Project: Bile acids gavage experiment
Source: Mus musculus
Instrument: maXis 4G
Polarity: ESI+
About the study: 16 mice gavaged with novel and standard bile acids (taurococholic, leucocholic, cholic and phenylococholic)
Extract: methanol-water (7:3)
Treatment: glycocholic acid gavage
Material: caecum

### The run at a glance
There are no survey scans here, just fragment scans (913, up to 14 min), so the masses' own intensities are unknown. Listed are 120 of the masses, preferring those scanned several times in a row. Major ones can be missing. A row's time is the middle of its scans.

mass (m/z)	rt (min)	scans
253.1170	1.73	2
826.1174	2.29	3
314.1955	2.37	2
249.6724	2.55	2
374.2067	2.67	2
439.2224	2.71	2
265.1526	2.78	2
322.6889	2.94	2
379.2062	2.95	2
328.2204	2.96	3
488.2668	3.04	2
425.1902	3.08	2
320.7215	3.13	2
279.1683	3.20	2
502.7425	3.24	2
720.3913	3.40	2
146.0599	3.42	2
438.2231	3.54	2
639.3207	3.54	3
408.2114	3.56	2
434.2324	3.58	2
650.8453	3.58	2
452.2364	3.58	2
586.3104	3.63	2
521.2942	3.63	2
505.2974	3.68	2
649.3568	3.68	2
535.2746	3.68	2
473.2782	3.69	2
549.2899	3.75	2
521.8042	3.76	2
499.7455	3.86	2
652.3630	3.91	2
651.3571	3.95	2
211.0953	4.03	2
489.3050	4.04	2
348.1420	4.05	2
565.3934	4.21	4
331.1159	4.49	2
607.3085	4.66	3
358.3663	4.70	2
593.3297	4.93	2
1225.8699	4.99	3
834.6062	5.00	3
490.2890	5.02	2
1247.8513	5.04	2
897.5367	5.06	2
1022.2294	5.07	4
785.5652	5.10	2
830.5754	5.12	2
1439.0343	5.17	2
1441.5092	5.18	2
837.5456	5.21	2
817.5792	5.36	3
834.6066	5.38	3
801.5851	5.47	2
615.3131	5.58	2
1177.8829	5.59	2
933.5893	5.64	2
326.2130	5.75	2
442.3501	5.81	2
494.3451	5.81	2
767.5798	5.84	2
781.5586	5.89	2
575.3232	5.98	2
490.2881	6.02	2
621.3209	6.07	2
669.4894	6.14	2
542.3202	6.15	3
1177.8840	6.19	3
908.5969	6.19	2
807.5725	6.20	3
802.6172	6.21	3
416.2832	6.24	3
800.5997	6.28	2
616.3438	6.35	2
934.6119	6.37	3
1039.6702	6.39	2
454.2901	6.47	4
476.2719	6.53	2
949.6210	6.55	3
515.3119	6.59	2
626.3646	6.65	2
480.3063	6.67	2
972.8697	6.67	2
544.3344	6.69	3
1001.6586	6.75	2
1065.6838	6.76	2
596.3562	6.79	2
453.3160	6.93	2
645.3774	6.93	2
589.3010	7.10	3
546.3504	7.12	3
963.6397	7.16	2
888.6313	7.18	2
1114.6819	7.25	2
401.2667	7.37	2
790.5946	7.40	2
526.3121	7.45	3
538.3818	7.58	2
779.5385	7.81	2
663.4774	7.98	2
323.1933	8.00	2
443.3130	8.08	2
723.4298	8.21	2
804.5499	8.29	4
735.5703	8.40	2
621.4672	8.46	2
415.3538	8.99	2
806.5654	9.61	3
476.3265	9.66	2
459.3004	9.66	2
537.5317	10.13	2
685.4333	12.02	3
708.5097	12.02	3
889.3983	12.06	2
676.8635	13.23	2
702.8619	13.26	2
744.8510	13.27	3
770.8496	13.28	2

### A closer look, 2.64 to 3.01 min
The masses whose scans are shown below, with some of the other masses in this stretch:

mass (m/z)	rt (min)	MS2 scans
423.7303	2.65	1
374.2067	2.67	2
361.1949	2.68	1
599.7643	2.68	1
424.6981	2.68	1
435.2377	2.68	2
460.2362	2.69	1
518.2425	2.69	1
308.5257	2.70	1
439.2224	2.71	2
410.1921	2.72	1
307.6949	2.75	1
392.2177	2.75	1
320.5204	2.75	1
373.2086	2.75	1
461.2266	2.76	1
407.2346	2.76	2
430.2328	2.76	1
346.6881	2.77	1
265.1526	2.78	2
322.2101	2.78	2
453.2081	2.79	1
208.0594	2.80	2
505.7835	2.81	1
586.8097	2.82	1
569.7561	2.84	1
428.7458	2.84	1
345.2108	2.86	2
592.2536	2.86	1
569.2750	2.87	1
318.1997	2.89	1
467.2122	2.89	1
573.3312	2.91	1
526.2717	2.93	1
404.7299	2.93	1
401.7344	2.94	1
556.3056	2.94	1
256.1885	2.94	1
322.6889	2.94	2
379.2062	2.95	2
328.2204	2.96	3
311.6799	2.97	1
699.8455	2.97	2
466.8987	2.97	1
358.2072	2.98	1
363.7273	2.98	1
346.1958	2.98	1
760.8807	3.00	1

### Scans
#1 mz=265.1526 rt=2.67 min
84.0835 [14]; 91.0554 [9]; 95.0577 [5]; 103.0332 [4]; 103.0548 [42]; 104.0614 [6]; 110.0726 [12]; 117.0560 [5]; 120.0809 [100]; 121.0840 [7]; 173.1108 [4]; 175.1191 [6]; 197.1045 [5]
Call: Likely formula C14H20N2O3 ([M+H]+, ion C14H21N2O3+). (p = 0.75). Likely class: Carboxylic acids and derivatives. A better scan would help confirm this.
Peak formulas, by exact mass:
120.0809 C8H10N+
103.0548 C8H7+

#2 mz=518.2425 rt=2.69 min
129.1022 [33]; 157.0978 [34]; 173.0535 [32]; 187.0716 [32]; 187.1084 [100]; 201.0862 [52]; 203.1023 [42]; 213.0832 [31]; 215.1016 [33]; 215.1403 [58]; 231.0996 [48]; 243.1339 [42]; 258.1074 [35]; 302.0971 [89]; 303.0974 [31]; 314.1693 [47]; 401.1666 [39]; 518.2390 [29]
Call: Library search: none. Formula: undetermined.

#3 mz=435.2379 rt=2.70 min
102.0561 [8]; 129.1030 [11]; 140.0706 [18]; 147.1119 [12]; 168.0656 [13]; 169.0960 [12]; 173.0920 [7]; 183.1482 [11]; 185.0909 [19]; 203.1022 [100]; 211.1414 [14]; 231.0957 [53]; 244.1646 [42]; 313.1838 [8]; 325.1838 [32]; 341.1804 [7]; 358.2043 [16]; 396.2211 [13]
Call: Reads as magnesium adduct ion (MgC15H38N3O8Na+). (p = 0.59)

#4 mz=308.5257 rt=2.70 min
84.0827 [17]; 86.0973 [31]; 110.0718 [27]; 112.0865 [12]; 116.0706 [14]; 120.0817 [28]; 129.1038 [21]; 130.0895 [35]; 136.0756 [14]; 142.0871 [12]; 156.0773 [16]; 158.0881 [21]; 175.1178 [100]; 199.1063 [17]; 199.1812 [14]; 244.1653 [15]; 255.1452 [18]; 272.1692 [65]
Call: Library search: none. Formula: undetermined. Fragments with one fitting formula: 86.0973 C5H12N+.

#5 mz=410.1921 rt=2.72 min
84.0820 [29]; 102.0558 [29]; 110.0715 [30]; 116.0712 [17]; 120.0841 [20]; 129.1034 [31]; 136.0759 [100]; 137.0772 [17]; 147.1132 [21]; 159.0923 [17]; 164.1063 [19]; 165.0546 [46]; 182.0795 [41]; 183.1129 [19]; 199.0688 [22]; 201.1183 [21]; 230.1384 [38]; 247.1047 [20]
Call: Best ion formula, uncertain: C19H28N3O7+. (p = 0.56).
Chance of each structure for C19H27N3O7 [M+H]+:
15% Val-Glu-Tyr, CC(C)C(N)C(=O)NC(CCC(=O)O)C(=O)NC(Cc1ccc(O)cc1)C(=O)O
85% none of these
Peak formulas, by exact mass:
230.1384 C11H20NO4+
183.1129 C9H15N2O2+
165.0546 C9H9O3+
164.1063 C10H14NO+
159.0923 C10H11N2+
147.1132 C6H15N2O2+
136.0759 C8H10NO+
116.0712 C5H10NO2+
110.0715 C5H8N3+
102.0558 C4H8NO2+

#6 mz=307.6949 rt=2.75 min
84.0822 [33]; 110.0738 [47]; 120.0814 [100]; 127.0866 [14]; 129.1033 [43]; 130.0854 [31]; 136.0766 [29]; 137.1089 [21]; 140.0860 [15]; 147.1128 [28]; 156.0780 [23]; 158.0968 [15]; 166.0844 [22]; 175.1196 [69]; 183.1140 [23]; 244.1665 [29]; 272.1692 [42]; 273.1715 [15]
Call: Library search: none. Formula: undetermined.

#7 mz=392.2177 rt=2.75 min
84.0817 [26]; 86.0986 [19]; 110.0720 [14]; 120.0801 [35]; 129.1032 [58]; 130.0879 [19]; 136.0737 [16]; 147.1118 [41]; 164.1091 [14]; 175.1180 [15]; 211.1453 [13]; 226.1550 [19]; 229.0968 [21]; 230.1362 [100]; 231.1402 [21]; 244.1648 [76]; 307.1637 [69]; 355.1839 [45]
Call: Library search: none. Formula: undetermined. Fragments with one fitting formula: 147.1118 C6H15N2O2+, 129.1032 C6H13N2O+, 120.0801 C8H10N+, 84.0817 C5H10N+.

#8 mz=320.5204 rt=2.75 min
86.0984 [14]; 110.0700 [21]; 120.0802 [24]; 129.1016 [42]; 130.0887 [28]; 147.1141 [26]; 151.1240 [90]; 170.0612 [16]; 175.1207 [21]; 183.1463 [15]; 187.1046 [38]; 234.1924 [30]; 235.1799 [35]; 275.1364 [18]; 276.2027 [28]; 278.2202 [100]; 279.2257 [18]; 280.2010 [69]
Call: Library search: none. Formula: undetermined. Fragments with one fitting formula: 120.0802 C8H10N+.

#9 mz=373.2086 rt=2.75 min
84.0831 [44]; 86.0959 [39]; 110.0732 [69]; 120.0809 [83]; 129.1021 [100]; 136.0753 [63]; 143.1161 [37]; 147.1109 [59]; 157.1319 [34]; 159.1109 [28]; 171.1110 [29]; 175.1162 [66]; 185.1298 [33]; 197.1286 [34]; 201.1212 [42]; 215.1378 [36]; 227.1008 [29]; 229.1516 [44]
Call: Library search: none. Formula: undetermined. Fragments with one fitting formula: 120.0809 C8H10N+, 86.0959 C5H12N+.

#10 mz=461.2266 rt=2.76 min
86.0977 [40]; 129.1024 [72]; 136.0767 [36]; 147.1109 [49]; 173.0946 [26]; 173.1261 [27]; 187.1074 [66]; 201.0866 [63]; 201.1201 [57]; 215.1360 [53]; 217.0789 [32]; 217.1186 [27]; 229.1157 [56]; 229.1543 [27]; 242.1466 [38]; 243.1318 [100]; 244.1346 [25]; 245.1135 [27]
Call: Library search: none. Formula: undetermined. Fragments with one fitting formula: 136.0767 C8H10NO+.

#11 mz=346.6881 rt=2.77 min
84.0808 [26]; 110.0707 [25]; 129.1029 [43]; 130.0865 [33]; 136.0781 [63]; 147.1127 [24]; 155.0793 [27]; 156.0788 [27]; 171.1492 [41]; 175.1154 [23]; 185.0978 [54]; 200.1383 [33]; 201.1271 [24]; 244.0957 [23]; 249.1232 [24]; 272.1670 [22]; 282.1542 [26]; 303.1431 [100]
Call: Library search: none. Formula: undetermined. Fragments with one fitting formula: 129.1029 C6H13N2O+, 110.0707 C5H8N3+, 84.0808 C5H10N+.

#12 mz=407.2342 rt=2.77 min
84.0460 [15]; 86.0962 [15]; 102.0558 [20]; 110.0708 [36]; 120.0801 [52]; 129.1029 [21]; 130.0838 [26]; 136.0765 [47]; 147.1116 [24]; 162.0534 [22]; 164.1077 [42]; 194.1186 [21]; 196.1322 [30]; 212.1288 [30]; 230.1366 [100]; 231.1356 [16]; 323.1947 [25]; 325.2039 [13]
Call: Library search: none. Formula: undetermined. Fragments with one fitting formula: 164.1077 C10H14NO+, 136.0765 C8H10NO+, 129.1029 C6H13N2O+, 120.0801 C8H10N+, 110.0708 C5H8N3+, 102.0558 C4H8NO2+, 86.0962 C5H12N+.

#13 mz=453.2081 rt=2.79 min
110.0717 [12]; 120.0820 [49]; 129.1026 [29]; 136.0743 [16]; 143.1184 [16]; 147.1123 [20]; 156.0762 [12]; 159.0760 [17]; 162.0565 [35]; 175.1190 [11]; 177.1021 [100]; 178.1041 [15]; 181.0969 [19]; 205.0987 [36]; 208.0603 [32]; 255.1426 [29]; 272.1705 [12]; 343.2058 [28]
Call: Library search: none. Formula: undetermined. Fragments with one fitting formula: 159.0760 C6H11N2O3+, 156.0762 C6H10N3O2+, 147.1123 C6H15N2O2+, 143.1184 C7H15N2O+.

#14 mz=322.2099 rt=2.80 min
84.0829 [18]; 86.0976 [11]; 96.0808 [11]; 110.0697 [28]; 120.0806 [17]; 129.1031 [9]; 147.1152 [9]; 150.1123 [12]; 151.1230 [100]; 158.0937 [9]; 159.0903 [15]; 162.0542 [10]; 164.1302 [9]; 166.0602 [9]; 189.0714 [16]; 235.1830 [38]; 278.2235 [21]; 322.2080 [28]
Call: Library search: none. Formula: undetermined. Fragments with one fitting formula: 151.1230 C9H15N2+, 150.1123 C6H16NO3+, 129.1031 C6H13N2O+, 120.0806 C8H10N+, 96.0808 C6H10N+.

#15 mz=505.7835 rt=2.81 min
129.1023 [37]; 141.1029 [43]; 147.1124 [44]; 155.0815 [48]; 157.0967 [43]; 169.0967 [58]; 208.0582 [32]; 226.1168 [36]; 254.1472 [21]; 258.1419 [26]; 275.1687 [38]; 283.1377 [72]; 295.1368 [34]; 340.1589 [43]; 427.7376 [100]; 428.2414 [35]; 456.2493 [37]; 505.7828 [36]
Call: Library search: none. Formula: undetermined. Mass differences fit C6H6 to 427.7376. Fragments with one fitting formula: 147.1124 C6H15N2O2+, 141.1029 C7H13N2O+.

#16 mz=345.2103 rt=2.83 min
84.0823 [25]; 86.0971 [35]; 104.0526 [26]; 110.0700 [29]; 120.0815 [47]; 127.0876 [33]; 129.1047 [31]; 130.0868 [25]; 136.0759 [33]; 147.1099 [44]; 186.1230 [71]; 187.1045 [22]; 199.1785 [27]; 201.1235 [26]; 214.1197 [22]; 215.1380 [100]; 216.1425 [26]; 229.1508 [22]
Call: Likely formula C15H28N4O5 ([M+H]+, ion C15H29N4O5+). A better scan would help confirm this. (p = 0.74).
Chance of each structure for C15H28N4O5 [M+H]+:
5% Asn-Leu-Val, CC(C)CC(NC(=O)C(N)CC(N)=O)C(=O)NC(C(=O)O)C(C)C
4% Asn-Val-Leu, CC(C)CC(NC(=O)C(NC(=O)C(N)CC(N)=O)C(C)C)C(=O)O
3% Leu-Asn-Val, CC(C)CC(N)C(=O)NC(CC(N)=O)C(=O)NC(C(=O)O)C(C)C
88% none of these
Peak formulas, by exact mass:
215.1380 C10H19N2O3+
201.1235 C9H17N2O3+
186.1230 C8H16N3O2+
136.0759 C8H10NO+
130.0868 C6H12NO2+
127.0876 C6H11N2O+
120.0815 C8H10N+
86.0971 C5H12N+

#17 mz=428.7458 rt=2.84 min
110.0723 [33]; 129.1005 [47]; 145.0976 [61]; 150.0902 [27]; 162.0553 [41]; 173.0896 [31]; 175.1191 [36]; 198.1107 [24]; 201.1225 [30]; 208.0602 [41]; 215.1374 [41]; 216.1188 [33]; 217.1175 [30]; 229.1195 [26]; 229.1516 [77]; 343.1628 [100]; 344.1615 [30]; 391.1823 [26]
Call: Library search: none. Formula: undetermined.

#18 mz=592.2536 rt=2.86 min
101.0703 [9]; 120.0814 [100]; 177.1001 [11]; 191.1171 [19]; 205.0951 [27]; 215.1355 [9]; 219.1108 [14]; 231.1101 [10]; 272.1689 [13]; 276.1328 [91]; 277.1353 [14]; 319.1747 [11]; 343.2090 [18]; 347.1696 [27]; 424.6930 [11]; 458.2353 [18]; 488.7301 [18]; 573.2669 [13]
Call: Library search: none. Formula: undetermined. Fragments with one fitting formula: 120.0814 C8H10N+, 101.0703 C4H9N2O+.

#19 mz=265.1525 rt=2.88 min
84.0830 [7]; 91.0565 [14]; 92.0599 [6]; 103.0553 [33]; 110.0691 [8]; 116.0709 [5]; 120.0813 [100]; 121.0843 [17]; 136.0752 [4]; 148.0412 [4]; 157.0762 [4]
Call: [M+H]+ of C14H20N2O3; best candidate, uncertain: 2-(5-aminopentanoylamino)-3-phenylpropanoic acid, NCCCCC(=O)NC(Cc1ccccc1)C(=O)O. (p = 0.69). Likely class: Carboxylic acids and derivatives. A better scan would help confirm this.
Chance of each structure for C14H20N2O3 [M+H]+:
69% 2-(5-aminopentanoylamino)-3-phenylpropanoic acid, NCCCCC(=O)NC(Cc1ccccc1)C(=O)O
31% none of these
Peak formulas, by exact mass:
136.0752 C8H10NO+
120.0813 C8H10N+
116.0709 C5H10NO2+
103.0553 C8H7+

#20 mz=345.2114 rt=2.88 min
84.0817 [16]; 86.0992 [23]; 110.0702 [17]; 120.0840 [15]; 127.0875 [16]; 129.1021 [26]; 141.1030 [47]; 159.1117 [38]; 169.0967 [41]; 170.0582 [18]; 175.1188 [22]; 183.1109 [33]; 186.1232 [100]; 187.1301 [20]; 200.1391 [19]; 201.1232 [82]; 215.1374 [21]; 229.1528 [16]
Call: Best ion formula, uncertain: C15H29N4O5+. (p = 0.55).
Chance of each structure for C15H28N4O5 [M+H]+:
8% Asn-Ile-Val, CCC(C)C(NC(=O)C(N)CC(N)=O)C(=O)NC(C(=O)O)C(C)C
7% Leu-Asn-Val, CC(C)CC(N)C(=O)NC(CC(N)=O)C(=O)NC(C(=O)O)C(C)C
4% CCC(C)C(NC(=O)C(CCCCNC=O)NC(=O)CN)C(=O)O (in silico)
81% none of these
Peak formulas, by exact mass:
201.1232 C9H17N2O3+
200.1391 C9H18N3O2+
186.1232 C8H16N3O2+
175.1188 C6H15N4O2+
169.0967 C8H13N2O2+
141.1030 C7H13N2O+
129.1021 C6H13N2O+
127.0875 C6H11N2O+
110.0702 C5H8N3+
84.0817 C5H10N+

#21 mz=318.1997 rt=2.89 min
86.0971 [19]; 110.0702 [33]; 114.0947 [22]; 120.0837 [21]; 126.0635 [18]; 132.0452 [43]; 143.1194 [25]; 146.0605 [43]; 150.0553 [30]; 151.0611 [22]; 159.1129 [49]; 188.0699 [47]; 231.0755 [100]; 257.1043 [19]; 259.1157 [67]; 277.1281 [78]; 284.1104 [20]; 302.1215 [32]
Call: Best ion formula, uncertain: C14H28N3O5+. A better scan would help confirm this. Much of the strong signal is not assigned to this ion.

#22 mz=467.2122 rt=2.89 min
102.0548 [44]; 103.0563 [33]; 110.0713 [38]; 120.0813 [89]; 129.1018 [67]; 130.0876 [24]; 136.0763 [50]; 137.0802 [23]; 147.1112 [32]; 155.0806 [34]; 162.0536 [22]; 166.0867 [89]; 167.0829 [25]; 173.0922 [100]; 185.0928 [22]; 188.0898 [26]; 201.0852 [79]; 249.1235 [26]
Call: Best ion formula, uncertain: C21H31N4O8+. (p = 0.56).
Chance of each structure for C21H30N4O8 [M+H]+:
23% CC(N)C(=O)NC(CCC(=O)O)C(=O)NC(C(=O)NC(Cc1ccccc1)C(=O)O)C(C)O
77% none of these
Peak formulas, by exact mass:
249.1235 C13H17N2O3+
185.0928 C8H13N2O3+
173.0922 C7H13N2O3+
166.0867 C9H12NO2+
162.0536 C7H6N4O+•
155.0806 C7H11N2O2+
136.0763 C8H10NO+
129.1018 C6H13N2O+
120.0813 C8H10N+
110.0713 C5H8N3+
102.0548 C4H8NO2+

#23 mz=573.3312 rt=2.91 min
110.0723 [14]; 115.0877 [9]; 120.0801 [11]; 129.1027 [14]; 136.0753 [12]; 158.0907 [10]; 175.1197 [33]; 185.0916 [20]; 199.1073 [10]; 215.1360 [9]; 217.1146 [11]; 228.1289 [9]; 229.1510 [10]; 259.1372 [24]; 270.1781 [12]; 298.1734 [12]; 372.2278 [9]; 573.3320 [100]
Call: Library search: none. Formula: undetermined. Fragments with one fitting formula: 129.1027 C6H13N2O+, 120.0801 C8H10N+.

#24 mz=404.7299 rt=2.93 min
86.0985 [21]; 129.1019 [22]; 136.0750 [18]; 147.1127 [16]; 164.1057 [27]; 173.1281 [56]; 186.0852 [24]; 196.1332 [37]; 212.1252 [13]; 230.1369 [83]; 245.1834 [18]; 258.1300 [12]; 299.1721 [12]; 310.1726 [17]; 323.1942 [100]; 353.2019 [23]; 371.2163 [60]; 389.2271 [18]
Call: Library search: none. Formula: undetermined. Fragments with one fitting formula: 147.1127 C6H15N2O2+.

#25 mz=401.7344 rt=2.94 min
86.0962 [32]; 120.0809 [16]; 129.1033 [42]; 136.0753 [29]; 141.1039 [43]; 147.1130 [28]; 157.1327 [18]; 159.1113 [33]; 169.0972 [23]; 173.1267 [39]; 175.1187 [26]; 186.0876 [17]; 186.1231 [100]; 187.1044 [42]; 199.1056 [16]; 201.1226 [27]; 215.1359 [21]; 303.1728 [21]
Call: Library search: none. Formula: undetermined. Fragments with one fitting formula: 129.1033 C6H13N2O+, 120.0809 C8H10N+, 86.0962 C5H12N+.

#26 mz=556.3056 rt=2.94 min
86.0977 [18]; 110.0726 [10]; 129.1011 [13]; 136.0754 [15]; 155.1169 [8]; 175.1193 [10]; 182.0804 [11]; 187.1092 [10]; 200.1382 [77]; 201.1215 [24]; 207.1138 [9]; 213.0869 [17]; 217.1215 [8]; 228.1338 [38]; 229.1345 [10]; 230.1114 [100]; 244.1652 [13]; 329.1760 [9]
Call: Likely formula C24H41N7O8 ([M+H]+, ion C24H42N7O8+). A better scan would help confirm this. (p = 0.87).
Chance of each structure for C24H41N7O8 [M+H]+:
11% CCC(C)C(NC(=O)C(N)CC(N)=O)C(=O)NC(C(=O)N1CCCC1C(=O)NC(CC(N)=O)C(=O)O)C(C)C (in silico)
4% CC(C)CC(NC(=O)C(N)CC(N)=O)C(=O)NC(C(=O)N1CCCC1C(=O)NC(CC(N)=O)C(=O)O)C(C)C (in silico)
3% CC(NC(=O)CN)C(=O)NC(C(=O)NC(C(=O)N1CCCC1C(=O)NC(CC(N)=O)C(=O)O)C(C)C)C(C)C
82% none of these
Peak formulas, by exact mass:
244.1652 C11H22N3O3+
230.1114 C7H14N6O3+•
228.1338 C10H18N3O3+
217.1215 C14H17O2+
207.1138 C11H15N2O2+
182.0804 C9H12NO3+
175.1193 C6H15N4O2+
136.0754 C8H10NO+

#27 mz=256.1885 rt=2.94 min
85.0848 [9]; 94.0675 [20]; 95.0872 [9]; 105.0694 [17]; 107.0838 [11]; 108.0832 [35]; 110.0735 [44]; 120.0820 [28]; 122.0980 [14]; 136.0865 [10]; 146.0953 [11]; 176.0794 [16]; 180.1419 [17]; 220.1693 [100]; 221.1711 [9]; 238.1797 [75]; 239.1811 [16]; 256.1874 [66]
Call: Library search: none. Candidate ion formulas, none certain: C14H26NO3+, score 0.89. Top candidate: [M+H]+ of C14H25NO3. Assuming C14H26NO3+: assigned product ions: 238.1797 C14H24NO2+, 220.1693 C14H22NO+, 105.0694 C8H9+. Mass differences fit H2O to 238.1797, 2 H2O to 220.1693.

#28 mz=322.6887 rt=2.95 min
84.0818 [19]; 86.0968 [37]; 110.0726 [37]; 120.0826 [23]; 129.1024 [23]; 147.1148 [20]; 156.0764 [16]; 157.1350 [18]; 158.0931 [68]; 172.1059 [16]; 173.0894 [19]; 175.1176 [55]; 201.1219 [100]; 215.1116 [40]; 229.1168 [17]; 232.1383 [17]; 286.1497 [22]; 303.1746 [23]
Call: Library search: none. Formula: undetermined. Fragments with one fitting formula: 86.0968 C5H12N+, 84.0818 C5H10N+.

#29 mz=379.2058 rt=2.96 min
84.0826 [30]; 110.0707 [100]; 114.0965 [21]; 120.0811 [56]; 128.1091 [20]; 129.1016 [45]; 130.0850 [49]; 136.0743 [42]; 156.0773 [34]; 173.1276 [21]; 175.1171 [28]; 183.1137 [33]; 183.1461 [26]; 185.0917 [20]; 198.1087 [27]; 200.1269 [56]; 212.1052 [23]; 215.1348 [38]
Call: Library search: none. Formula: undetermined. Fragments with one fitting formula: 120.0811 C8H10N+, 110.0707 C5H8N3+.

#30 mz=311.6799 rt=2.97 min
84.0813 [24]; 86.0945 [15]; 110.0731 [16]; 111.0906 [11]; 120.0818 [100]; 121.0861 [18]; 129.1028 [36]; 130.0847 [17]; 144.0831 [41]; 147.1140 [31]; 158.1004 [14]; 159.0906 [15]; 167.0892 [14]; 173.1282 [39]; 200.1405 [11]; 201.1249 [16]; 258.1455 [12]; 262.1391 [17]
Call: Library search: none. Formula: undetermined. Fragments with one fitting formula: 84.0813 C5H10N+.

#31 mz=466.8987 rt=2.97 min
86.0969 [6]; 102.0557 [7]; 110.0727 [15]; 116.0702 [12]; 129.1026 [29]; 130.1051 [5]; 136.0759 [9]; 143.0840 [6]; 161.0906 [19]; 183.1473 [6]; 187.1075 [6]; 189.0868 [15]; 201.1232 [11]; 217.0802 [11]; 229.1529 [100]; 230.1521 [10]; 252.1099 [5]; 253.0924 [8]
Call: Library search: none. Formula: undetermined. Fragments with one fitting formula: 129.1026 C6H13N2O+, 116.0702 C5H10NO2+, 102.0557 C4H8NO2+, 86.0969 C5H12N+.

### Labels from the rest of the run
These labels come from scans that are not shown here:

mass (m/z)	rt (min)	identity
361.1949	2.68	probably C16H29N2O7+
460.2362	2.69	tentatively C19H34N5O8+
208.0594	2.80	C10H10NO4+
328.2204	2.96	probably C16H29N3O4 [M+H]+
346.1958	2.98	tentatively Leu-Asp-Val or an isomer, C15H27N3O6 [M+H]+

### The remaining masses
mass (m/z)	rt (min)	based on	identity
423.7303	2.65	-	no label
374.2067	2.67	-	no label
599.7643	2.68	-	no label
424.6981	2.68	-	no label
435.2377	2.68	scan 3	probably a magnesium adduct ion
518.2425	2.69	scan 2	no label
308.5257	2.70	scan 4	no label
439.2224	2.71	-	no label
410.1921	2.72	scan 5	tentatively C19H28N3O7+
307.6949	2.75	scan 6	no label
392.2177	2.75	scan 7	no label
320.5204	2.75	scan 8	no label
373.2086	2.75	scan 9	no label
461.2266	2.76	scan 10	no label
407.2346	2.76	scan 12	no label
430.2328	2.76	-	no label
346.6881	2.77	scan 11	no label
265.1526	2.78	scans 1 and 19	tentatively 2-(5-aminopentanoylamino)-3-phenylpropanoic acid, C14H20N2O3 [M+H]+
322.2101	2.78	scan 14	no label
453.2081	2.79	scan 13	no label
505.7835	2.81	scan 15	no label
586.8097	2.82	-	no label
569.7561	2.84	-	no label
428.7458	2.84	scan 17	no label
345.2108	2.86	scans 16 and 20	probably C15H28N4O5 [M+H]+
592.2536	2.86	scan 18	no label
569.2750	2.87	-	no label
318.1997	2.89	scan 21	tentatively C14H28N3O5+ (the spectrum may be mixed)
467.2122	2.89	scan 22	tentatively C21H31N4O8+
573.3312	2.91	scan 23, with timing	probably [M+NH4]+ of the molecule that gives 556.3056 (C24H41N7O8)
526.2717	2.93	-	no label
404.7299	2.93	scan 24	no label
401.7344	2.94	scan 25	no label
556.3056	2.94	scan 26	probably C24H41N7O8 [M+H]+
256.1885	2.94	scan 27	no label
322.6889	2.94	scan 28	no label
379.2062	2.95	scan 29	no label
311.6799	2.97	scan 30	no label
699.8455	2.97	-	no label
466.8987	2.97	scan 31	no label
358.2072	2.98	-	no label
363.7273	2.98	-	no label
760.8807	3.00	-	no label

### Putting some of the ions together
- At 2.94 min, 2 masses probably come from one molecule, C24H41N7O8: 556.3056 [M+H]+ and 573.3312 [M+NH4]+.